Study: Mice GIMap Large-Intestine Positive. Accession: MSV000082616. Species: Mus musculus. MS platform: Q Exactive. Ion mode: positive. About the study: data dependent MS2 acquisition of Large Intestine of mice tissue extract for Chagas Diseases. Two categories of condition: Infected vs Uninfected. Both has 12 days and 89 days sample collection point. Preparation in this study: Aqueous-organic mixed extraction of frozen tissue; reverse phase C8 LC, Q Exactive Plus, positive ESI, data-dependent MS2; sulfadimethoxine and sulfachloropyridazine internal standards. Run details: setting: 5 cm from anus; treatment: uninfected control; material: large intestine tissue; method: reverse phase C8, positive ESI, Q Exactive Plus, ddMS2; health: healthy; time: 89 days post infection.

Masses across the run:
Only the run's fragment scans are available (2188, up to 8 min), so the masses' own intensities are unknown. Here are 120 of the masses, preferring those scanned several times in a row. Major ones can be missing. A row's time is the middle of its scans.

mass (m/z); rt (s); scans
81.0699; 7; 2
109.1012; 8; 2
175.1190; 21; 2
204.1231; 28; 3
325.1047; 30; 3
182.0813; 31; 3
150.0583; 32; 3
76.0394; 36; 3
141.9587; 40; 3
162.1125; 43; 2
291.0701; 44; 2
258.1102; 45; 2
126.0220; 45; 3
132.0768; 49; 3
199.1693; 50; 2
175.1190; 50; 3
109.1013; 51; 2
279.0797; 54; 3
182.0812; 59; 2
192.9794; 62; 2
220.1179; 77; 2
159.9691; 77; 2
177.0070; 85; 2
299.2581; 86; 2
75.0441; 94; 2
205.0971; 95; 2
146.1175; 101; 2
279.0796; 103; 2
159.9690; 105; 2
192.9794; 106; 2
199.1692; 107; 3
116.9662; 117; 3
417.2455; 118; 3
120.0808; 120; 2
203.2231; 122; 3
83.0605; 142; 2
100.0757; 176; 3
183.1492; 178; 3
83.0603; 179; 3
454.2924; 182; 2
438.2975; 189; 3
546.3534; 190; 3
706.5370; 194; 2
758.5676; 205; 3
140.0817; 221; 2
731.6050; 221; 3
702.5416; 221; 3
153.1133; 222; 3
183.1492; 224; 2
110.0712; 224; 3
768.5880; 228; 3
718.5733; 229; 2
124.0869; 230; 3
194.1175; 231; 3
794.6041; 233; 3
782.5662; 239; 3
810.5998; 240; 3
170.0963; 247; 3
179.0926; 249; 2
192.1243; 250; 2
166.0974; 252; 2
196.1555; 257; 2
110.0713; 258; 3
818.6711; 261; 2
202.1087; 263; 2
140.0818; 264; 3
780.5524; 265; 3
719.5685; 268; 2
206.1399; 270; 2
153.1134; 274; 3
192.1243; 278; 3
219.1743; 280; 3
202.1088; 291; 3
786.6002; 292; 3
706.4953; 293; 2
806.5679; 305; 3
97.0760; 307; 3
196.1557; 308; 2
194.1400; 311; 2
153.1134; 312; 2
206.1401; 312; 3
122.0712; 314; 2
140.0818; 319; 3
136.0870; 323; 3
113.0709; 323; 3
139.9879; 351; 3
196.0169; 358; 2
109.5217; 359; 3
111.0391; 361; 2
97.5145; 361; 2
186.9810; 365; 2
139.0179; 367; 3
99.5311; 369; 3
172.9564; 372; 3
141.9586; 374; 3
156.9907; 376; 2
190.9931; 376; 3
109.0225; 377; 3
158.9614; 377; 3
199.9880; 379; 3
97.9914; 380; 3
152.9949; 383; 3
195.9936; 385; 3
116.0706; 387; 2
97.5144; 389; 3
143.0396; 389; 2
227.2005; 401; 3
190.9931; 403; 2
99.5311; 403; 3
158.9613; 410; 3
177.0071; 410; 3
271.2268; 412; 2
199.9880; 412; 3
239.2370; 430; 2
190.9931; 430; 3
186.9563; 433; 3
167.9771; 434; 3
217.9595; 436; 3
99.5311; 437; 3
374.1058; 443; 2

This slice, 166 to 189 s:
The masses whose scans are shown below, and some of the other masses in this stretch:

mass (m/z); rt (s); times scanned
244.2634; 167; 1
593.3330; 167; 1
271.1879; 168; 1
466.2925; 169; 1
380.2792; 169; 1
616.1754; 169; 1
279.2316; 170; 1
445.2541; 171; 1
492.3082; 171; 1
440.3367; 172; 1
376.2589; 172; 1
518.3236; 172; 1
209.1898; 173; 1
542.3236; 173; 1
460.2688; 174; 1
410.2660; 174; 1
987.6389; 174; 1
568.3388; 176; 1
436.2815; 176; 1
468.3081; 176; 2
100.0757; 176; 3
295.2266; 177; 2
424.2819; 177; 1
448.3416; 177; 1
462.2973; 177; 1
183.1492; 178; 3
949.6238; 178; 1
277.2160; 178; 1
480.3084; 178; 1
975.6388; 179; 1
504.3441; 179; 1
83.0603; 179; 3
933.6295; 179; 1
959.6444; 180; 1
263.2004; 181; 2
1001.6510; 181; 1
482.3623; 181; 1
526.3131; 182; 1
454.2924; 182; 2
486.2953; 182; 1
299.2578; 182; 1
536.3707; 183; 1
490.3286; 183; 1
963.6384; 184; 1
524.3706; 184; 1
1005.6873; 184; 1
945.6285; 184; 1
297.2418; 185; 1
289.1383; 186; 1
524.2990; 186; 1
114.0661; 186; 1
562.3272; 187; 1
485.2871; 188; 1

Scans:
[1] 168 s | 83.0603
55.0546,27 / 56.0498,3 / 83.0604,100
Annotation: Ion C4H7N2+, likely [M+H]+ of C4H6N2; structure open.

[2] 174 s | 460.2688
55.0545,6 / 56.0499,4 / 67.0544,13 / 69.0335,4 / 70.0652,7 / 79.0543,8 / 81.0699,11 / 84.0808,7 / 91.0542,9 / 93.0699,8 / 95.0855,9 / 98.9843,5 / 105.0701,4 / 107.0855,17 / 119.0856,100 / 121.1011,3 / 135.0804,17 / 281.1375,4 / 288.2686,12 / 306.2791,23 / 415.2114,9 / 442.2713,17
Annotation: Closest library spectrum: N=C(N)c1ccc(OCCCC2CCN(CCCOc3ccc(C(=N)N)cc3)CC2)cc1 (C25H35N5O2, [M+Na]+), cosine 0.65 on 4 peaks; too weak to name it. Ranked ion formulas (unconfirmed): C26H38NO6+ 0.73. If C26H38NO6+: fragment formulas: 415.2114 C24H31O6+, 288.2686 C20H34N+, 281.1375 C15H21O5+, 135.0804 C9H11O+, 119.0856 C9H11+, 107.0855 C8H11+, 95.0855 C7H11+, 93.0699 C7H9+, 91.0542 C7H7+, 84.0808 C5H10N+, 81.0699 C6H9+, 79.0543 C6H7+, 70.0652 C4H8N+, 69.0335 C4H5O+, 67.0544 C5H7+, 55.0545 C4H7+.

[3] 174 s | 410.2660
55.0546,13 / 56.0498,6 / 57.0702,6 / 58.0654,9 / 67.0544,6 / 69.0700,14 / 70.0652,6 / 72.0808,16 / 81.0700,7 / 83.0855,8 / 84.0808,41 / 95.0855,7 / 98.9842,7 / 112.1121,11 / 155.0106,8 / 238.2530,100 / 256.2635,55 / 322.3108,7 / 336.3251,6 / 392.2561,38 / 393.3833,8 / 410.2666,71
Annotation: Likely the lipid LPE O-14:1 (C19H40NO6P, [M+H]+).
Assigned peaks:
  55.0546: C4H7+
  56.0498: C3H6N+
  57.0702: C4H9+
  58.0654: C3H8N+
  67.0544: C5H7+
  69.0700: C5H9+
  70.0652: C4H8N+
  72.0808: C4H10N+
  81.0700: C6H9+
  83.0855: C6H11+
  84.0808: C5H10N+
  95.0855: C7H11+
  98.9842: H4O4P+
  112.1121: C7H14N+
  155.0106: C3H8O5P+
  238.2530: C16H32N+
  256.2635: C16H34NO+
  392.2561: C19H39NO5P+ (H2O lost)
  410.2666: precursor

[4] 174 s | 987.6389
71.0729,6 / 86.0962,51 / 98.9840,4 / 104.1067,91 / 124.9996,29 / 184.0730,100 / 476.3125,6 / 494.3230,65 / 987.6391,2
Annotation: Tentative composition C48H97N2O14P2+.
Assigned peaks:
  86.0962: C5H12N+
  98.9840: H4O4P+
  104.1067: C5H14NO+
  124.9996: C2H6O4P+
  184.0730: C5H15NO4P+
  476.3125: C24H47NO6P+
  494.3230: C24H49NO7P+
  987.6391: precursor

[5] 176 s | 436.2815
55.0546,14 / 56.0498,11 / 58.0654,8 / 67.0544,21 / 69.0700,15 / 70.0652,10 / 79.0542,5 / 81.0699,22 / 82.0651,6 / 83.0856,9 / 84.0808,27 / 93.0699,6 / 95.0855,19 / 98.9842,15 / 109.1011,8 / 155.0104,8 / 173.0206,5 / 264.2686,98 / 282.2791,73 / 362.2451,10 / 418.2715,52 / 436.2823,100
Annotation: Likely the lipid LPE O-16:2 (C21H42NO6P, [M+H]+).
Assigned peaks:
  55.0546: C4H7+
  56.0498: C3H6N+
  58.0654: C3H8N+
  67.0544: C5H7+
  69.0700: C5H9+
  70.0652: C4H8N+
  79.0542: C6H7+
  81.0699: C6H9+
  82.0651: C5H8N+
  83.0856: C6H11+
  84.0808: C5H10N+
  93.0699: C7H9+
  95.0855: C7H11+
  98.9842: H4O4P+
  109.1011: C8H13+
  155.0104: C3H8O5P+
  173.0206: C3H10O6P+
  264.2686: C18H34N+
  282.2791: C18H36NO+
  362.2451: C18H37NO4P+ (C3H6O2 lost)
  418.2715: C21H41NO5P+ (H2O lost)
  436.2823: precursor

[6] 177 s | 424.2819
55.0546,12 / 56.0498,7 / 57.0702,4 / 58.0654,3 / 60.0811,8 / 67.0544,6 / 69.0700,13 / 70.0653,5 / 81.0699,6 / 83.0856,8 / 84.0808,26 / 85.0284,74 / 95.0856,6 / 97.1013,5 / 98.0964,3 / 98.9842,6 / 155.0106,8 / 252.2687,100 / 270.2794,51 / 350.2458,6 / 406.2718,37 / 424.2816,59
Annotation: A weak lead: LPE O-15:1, C20H42NO6P, [M+H]+.
Assigned peaks:
  55.0546: C4H7+
  56.0498: C3H6N+
  57.0702: C4H9+
  60.0811: C3H10N+
  67.0544: C5H7+
  69.0700: C5H9+
  70.0653: C4H8N+
  81.0699: C6H9+
  83.0856: C6H11+
  84.0808: C5H10N+
  85.0284: C4H5O2+
  95.0856: C7H11+
  97.1013: C7H13+
  98.9842: H4O4P+
  155.0106: C3H8O5P+
  252.2687: C17H34N+
  270.2794: C17H36NO+
  350.2458: C17H37NO4P+ (C3H6O2 lost)
  406.2718: C20H41NO5P+ (H2O lost)
  424.2816: precursor

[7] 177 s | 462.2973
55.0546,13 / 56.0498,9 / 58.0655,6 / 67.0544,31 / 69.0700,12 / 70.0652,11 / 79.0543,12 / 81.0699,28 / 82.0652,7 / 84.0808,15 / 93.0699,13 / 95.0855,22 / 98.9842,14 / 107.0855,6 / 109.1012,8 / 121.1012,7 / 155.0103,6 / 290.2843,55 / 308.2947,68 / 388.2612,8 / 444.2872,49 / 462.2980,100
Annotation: Likely the lipid LPE O-18:3 (C23H44NO6P, [M+H]+).
Assigned peaks:
  55.0546: C4H7+
  56.0498: C3H6N+
  58.0655: C3H8N+
  67.0544: C5H7+
  69.0700: C5H9+
  70.0652: C4H8N+
  79.0543: C6H7+
  81.0699: C6H9+
  82.0652: C5H8N+
  84.0808: C5H10N+
  93.0699: C7H9+
  95.0855: C7H11+
  98.9842: H4O4P+
  107.0855: C8H11+
  109.1012: C8H13+
  121.1012: C9H13+
  155.0103: C3H8O5P+
  290.2843: C20H36N+
  308.2947: C20H38NO+
  388.2612: C20H39NO4P+ (C3H6O2 lost)
  444.2872: C23H43NO5P+ (H2O lost)
  462.2980: precursor

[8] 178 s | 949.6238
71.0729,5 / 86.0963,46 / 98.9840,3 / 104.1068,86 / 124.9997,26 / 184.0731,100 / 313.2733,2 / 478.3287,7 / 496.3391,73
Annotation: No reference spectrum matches. No formula scored well. Fragments with one fitting formula: 104.1068 C5H14NO+, 86.0963 C5H12N+.

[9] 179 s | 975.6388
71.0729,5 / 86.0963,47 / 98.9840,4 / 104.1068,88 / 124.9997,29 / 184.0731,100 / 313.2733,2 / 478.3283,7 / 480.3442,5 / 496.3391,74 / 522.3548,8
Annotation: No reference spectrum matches. No formula scored well. Fragments with one fitting formula: 104.1068 C5H14NO+, 86.0963 C5H12N+.

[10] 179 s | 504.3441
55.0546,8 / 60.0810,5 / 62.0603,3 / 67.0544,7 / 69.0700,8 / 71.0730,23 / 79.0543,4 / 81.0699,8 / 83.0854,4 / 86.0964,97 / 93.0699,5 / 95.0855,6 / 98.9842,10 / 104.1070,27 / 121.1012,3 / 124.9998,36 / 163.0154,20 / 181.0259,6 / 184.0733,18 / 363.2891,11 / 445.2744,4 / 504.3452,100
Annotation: Tentative composition C26H51NO6P+. Likely class: Glycerophospholipids.
Assigned peaks:
  55.0546: C4H7+
  60.0810: C3H10N+
  67.0544: C5H7+
  69.0700: C5H9+
  81.0699: C6H9+
  86.0964: C5H12N+
  93.0699: C7H9+
  95.0855: C7H11+
  98.9842: H4O4P+
  104.1070: C5H14NO+
  124.9998: C2H6O4P+
  163.0154: C5H8O4P+
  181.0259: C5H10O5P+
  184.0733: C5H15NO4P+
  363.2891: C23H39O3+
  504.3452: precursor

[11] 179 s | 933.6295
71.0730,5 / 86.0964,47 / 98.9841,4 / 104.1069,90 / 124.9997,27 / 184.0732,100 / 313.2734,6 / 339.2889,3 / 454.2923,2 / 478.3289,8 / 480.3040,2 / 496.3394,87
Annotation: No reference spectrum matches. No formula scored well. Fragments with one fitting formula: 104.1069 C5H14NO+, 86.0964 C5H12N+.

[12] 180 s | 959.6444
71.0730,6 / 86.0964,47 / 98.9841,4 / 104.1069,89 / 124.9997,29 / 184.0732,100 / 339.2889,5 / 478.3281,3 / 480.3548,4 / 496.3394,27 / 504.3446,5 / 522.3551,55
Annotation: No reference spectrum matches. No formula scored well. Fragments with one fitting formula: 104.1069 C5H14NO+, 86.0964 C5H12N+.

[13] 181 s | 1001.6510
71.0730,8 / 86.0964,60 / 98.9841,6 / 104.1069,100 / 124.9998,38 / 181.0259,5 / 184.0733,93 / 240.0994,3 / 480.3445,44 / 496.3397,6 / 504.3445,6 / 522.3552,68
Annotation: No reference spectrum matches. No formula scored well. Fragments with one fitting formula: 104.1069 C5H14NO+, 86.0964 C5H12N+.

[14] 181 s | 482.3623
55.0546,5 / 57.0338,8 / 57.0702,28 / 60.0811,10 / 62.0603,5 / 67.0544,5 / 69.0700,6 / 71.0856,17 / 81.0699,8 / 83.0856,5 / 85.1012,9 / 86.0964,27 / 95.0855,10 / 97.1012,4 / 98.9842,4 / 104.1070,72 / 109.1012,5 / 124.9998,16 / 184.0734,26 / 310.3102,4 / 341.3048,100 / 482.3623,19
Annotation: A weak lead: LPC O-16:0, C24H52NO6P, [M+H]+.
Assigned peaks:
  55.0546: C4H7+
  57.0338: C3H5O+
  57.0702: C4H9+
  60.0811: C3H10N+
  62.0603: C2H8NO+
  67.0544: C5H7+
  69.0700: C5H9+
  71.0856: C5H11+
  81.0699: C6H9+
  83.0856: C6H11+
  85.1012: C6H13+
  86.0964: C5H12N+
  95.0855: C7H11+
  104.1070: C5H14NO+
  109.1012: C8H13+
  124.9998: C2H6O4P+
  184.0734: C5H15NO4P+
  310.3102: C20H40NO+
  341.3048: C21H41O3+
  482.3623: precursor

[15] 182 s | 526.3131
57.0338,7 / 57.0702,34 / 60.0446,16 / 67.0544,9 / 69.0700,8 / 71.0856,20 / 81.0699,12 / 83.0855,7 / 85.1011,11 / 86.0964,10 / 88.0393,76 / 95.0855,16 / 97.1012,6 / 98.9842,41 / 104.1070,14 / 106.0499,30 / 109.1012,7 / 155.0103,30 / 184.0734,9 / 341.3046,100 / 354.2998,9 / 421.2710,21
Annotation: A weak lead: LPS 18:0, C24H48NO9P, [M+H]+.
Assigned peaks:
  57.0338: C3H5O+
  57.0702: C4H9+
  60.0446: C2H6NO+
  67.0544: C5H7+
  69.0700: C5H9+
  71.0856: C5H11+
  81.0699: C6H9+
  83.0855: C6H11+
  85.1011: C6H13+
  86.0964: C5H12N+
  88.0393: C3H6NO2+
  95.0855: C7H11+
  97.1012: C7H13+
  98.9842: H4O4P+
  104.1070: C5H14NO+
  106.0499: C3H8NO3+
  109.1012: C8H13+
  155.0103: C3H8O5P+
  184.0734: C5H15NO4P+
  341.3046: C21H41O3+
  354.2998: C21H40NO3+
  421.2710: C21H42O6P+

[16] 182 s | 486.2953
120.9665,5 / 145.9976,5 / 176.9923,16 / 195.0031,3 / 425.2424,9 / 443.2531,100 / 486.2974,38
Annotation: [M+Na]+ of LPE O-18:2, C23H46NO6P.
Assigned peaks:
  145.9976: C2H6NNaO3P+
  176.9923: C3H7NaO5P+
  425.2424: C21H39NaO5P+ (C2H7NO lost)
  443.2531: C21H41NaO6P+ (C2H5N lost)
  486.2974: precursor

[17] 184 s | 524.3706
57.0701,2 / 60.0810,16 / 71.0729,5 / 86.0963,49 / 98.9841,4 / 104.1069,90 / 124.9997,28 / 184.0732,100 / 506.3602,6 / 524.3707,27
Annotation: lysophosphatidylcholine; LPC 18:0; C26H54NO7P; [M+H]+. The spectrum gives chain length, not branching or attachment site.
Assigned peaks:
  60.0810: C3H10N+
  86.0963: C5H12N+
  104.1069: C5H14NO+
  124.9997: C2H6O4P+
  184.0732: C5H15NO4P+
  506.3602: C26H53NO6P+ (H2O lost)
  524.3707: precursor

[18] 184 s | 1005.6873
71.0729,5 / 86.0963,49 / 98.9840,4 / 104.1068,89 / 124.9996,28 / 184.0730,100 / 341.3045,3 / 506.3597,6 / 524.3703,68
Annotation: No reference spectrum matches. No formula scored well. Fragments with one fitting formula: 104.1068 C5H14NO+, 86.0963 C5H12N+.

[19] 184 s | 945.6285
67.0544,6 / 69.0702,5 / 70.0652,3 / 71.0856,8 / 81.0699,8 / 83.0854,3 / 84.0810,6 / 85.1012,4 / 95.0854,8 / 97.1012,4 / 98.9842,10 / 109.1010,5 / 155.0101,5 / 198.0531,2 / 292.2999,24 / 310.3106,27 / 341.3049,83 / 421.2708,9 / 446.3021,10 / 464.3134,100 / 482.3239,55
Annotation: Tentative composition C46H95N2O13P2+. Another ion of the same compound would help confirm this.
Assigned peaks:
  67.0544: C5H7+
  69.0702: C5H9+
  71.0856: C5H11+
  81.0699: C6H9+
  84.0810: C5H10N+
  95.0854: C7H11+
  98.9842: H4O4P+
  109.1010: C8H13+
  155.0101: C3H8O5P+
  292.2999: C20H38N+
  310.3106: C20H40NO+
  341.3049: C21H41O3+
  446.3021: C23H45NO5P+
  464.3134: C23H47NO6P+
  482.3239: C23H49NO7P+

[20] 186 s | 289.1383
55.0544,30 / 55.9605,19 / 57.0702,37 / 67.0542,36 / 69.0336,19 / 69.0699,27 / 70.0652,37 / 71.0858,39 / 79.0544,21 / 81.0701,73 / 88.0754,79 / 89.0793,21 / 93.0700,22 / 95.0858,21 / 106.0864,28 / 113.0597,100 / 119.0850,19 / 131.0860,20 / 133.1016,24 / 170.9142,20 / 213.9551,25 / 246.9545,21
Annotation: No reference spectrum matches. Ranked ion formulas (unconfirmed): C12H21N2O6+ 0.12. Fragments with one fitting formula: 133.1016 C10H13+, 131.0860 C10H11+, 119.0850 C9H11+, 113.0597 C6H9O2+, 106.0864 C4H12NO2+, 95.0858 C7H11+, 93.0700 C7H9+, 88.0754 C4H10NO+, 81.0701 C6H9+, 79.0544 C6H7+, 71.0858 C5H11+, 70.0652 C4H8N+, 69.0699 C5H9+, 69.0336 C4H5O+, 67.0542 C5H7+, 57.0702 C4H9+, 55.0544 C4H7+.

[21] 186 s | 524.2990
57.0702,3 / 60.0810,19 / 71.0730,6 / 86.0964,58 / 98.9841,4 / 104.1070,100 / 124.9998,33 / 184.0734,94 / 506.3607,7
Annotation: A weak lead: PC 16:1;O, C24H46NO9P, [M+H]+.
Assigned peaks:
  60.0810: C3H10N+
  86.0964: C5H12N+
  104.1070: C5H14NO+
  124.9998: C2H6O4P+
  184.0734: C5H15NO4P+

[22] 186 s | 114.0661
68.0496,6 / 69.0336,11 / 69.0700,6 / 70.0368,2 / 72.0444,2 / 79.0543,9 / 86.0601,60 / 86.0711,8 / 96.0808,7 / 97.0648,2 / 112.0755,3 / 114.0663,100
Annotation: The ion is C4H8N3O+.

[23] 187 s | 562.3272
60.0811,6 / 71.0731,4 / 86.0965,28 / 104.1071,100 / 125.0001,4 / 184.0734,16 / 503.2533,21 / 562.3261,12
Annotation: Comes out with scan 17, and the two masses fit one molecule, C26H54NO7P, as [M+H]+ there and [M+K]+ here. A weak lead: LPC 18:0, C26H54NO7P, [M+K]+.
Assigned peaks:
  60.0811: C3H10N+
  86.0965: C5H12N+
  104.1071: C5H14NO+
  503.2533: C23H45KO7P+ (C3H9N lost)
  562.3261: precursor

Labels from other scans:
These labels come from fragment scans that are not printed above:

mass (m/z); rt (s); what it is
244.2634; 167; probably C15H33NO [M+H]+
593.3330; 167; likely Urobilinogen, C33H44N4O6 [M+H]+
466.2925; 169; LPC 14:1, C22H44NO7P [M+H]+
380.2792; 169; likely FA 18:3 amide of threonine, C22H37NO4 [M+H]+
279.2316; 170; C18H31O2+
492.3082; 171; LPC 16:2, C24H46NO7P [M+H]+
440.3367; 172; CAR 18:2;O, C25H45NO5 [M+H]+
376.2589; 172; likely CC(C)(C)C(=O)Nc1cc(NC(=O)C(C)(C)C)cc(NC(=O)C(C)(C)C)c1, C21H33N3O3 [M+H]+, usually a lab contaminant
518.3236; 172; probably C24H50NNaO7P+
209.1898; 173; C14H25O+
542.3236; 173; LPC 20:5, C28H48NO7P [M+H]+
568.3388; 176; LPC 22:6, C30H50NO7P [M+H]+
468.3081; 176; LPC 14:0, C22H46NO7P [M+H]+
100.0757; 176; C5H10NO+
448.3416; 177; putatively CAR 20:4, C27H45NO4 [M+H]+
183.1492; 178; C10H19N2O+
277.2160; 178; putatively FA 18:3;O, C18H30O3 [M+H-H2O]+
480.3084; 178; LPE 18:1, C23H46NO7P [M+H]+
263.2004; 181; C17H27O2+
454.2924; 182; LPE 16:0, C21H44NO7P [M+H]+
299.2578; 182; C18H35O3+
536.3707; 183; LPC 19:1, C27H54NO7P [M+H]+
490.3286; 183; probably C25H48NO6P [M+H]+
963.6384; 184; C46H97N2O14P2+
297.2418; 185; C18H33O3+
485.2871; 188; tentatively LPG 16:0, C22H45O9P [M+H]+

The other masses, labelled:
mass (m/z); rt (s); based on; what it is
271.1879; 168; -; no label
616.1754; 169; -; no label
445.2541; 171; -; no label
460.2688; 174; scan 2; no label
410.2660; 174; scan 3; likely LPE O-14:1, C19H40NO6P [M+H]+
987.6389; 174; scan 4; tentatively C48H97N2O14P2+
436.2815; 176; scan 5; likely LPE O-16:2, C21H42NO6P [M+H]+
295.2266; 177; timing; probably [M+H]+ of the molecule that gives 277.2160 (putatively FA 18:3;O)
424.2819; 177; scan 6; tentatively LPE O-15:1, C20H42NO6P [M+H]+
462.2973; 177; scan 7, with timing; likely LPE O-18:3, C23H44NO6P [M+H]+, though it may just be [M+H-H2O]+ of the molecule that gives 480.3084 (LPE 18:1)
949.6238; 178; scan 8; no label
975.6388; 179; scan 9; no label
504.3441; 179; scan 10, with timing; tentatively C26H51NO6P+, though it may just be [M+Na]+ of the molecule that gives 482.3623 (tentatively LPC O-16:0)
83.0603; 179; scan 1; probably C4H6N2 [M+H]+
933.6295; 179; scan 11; no label
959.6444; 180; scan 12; no label
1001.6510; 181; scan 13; no label
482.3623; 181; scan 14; tentatively LPC O-16:0, C24H52NO6P [M+H]+
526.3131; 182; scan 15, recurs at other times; tentatively LPS 18:0, C24H48NO9P [M+H]+ (perhaps background, or a peak's tail)
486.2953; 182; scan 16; LPE O-18:2, C23H46NO6P [M+Na]+
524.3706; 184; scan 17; LPC 18:0, C26H54NO7P [M+H]+
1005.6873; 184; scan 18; no label
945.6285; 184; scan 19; tentatively C46H95N2O13P2+
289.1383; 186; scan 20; no label
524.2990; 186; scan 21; tentatively PC 16:1;O, C24H46NO9P [M+H]+
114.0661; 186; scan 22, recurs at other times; probably C4H8N3O+ (perhaps background, or a peak's tail)
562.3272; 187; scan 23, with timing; probably [M+K]+ of the molecule that gives 524.3706 (LPC 18:0)

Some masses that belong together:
- At 178 s, 2 masses probably come from one molecule, putatively FA 18:3;O (C18H30O3): 277.2160 [M+H-H2O]+ and 295.2266 [M+H]+.
- At 184 s, 2 masses probably come from one molecule, LPC 18:0 (C26H54NO7P): 524.3706 [M+H]+ and 562.3272 [M+K]+.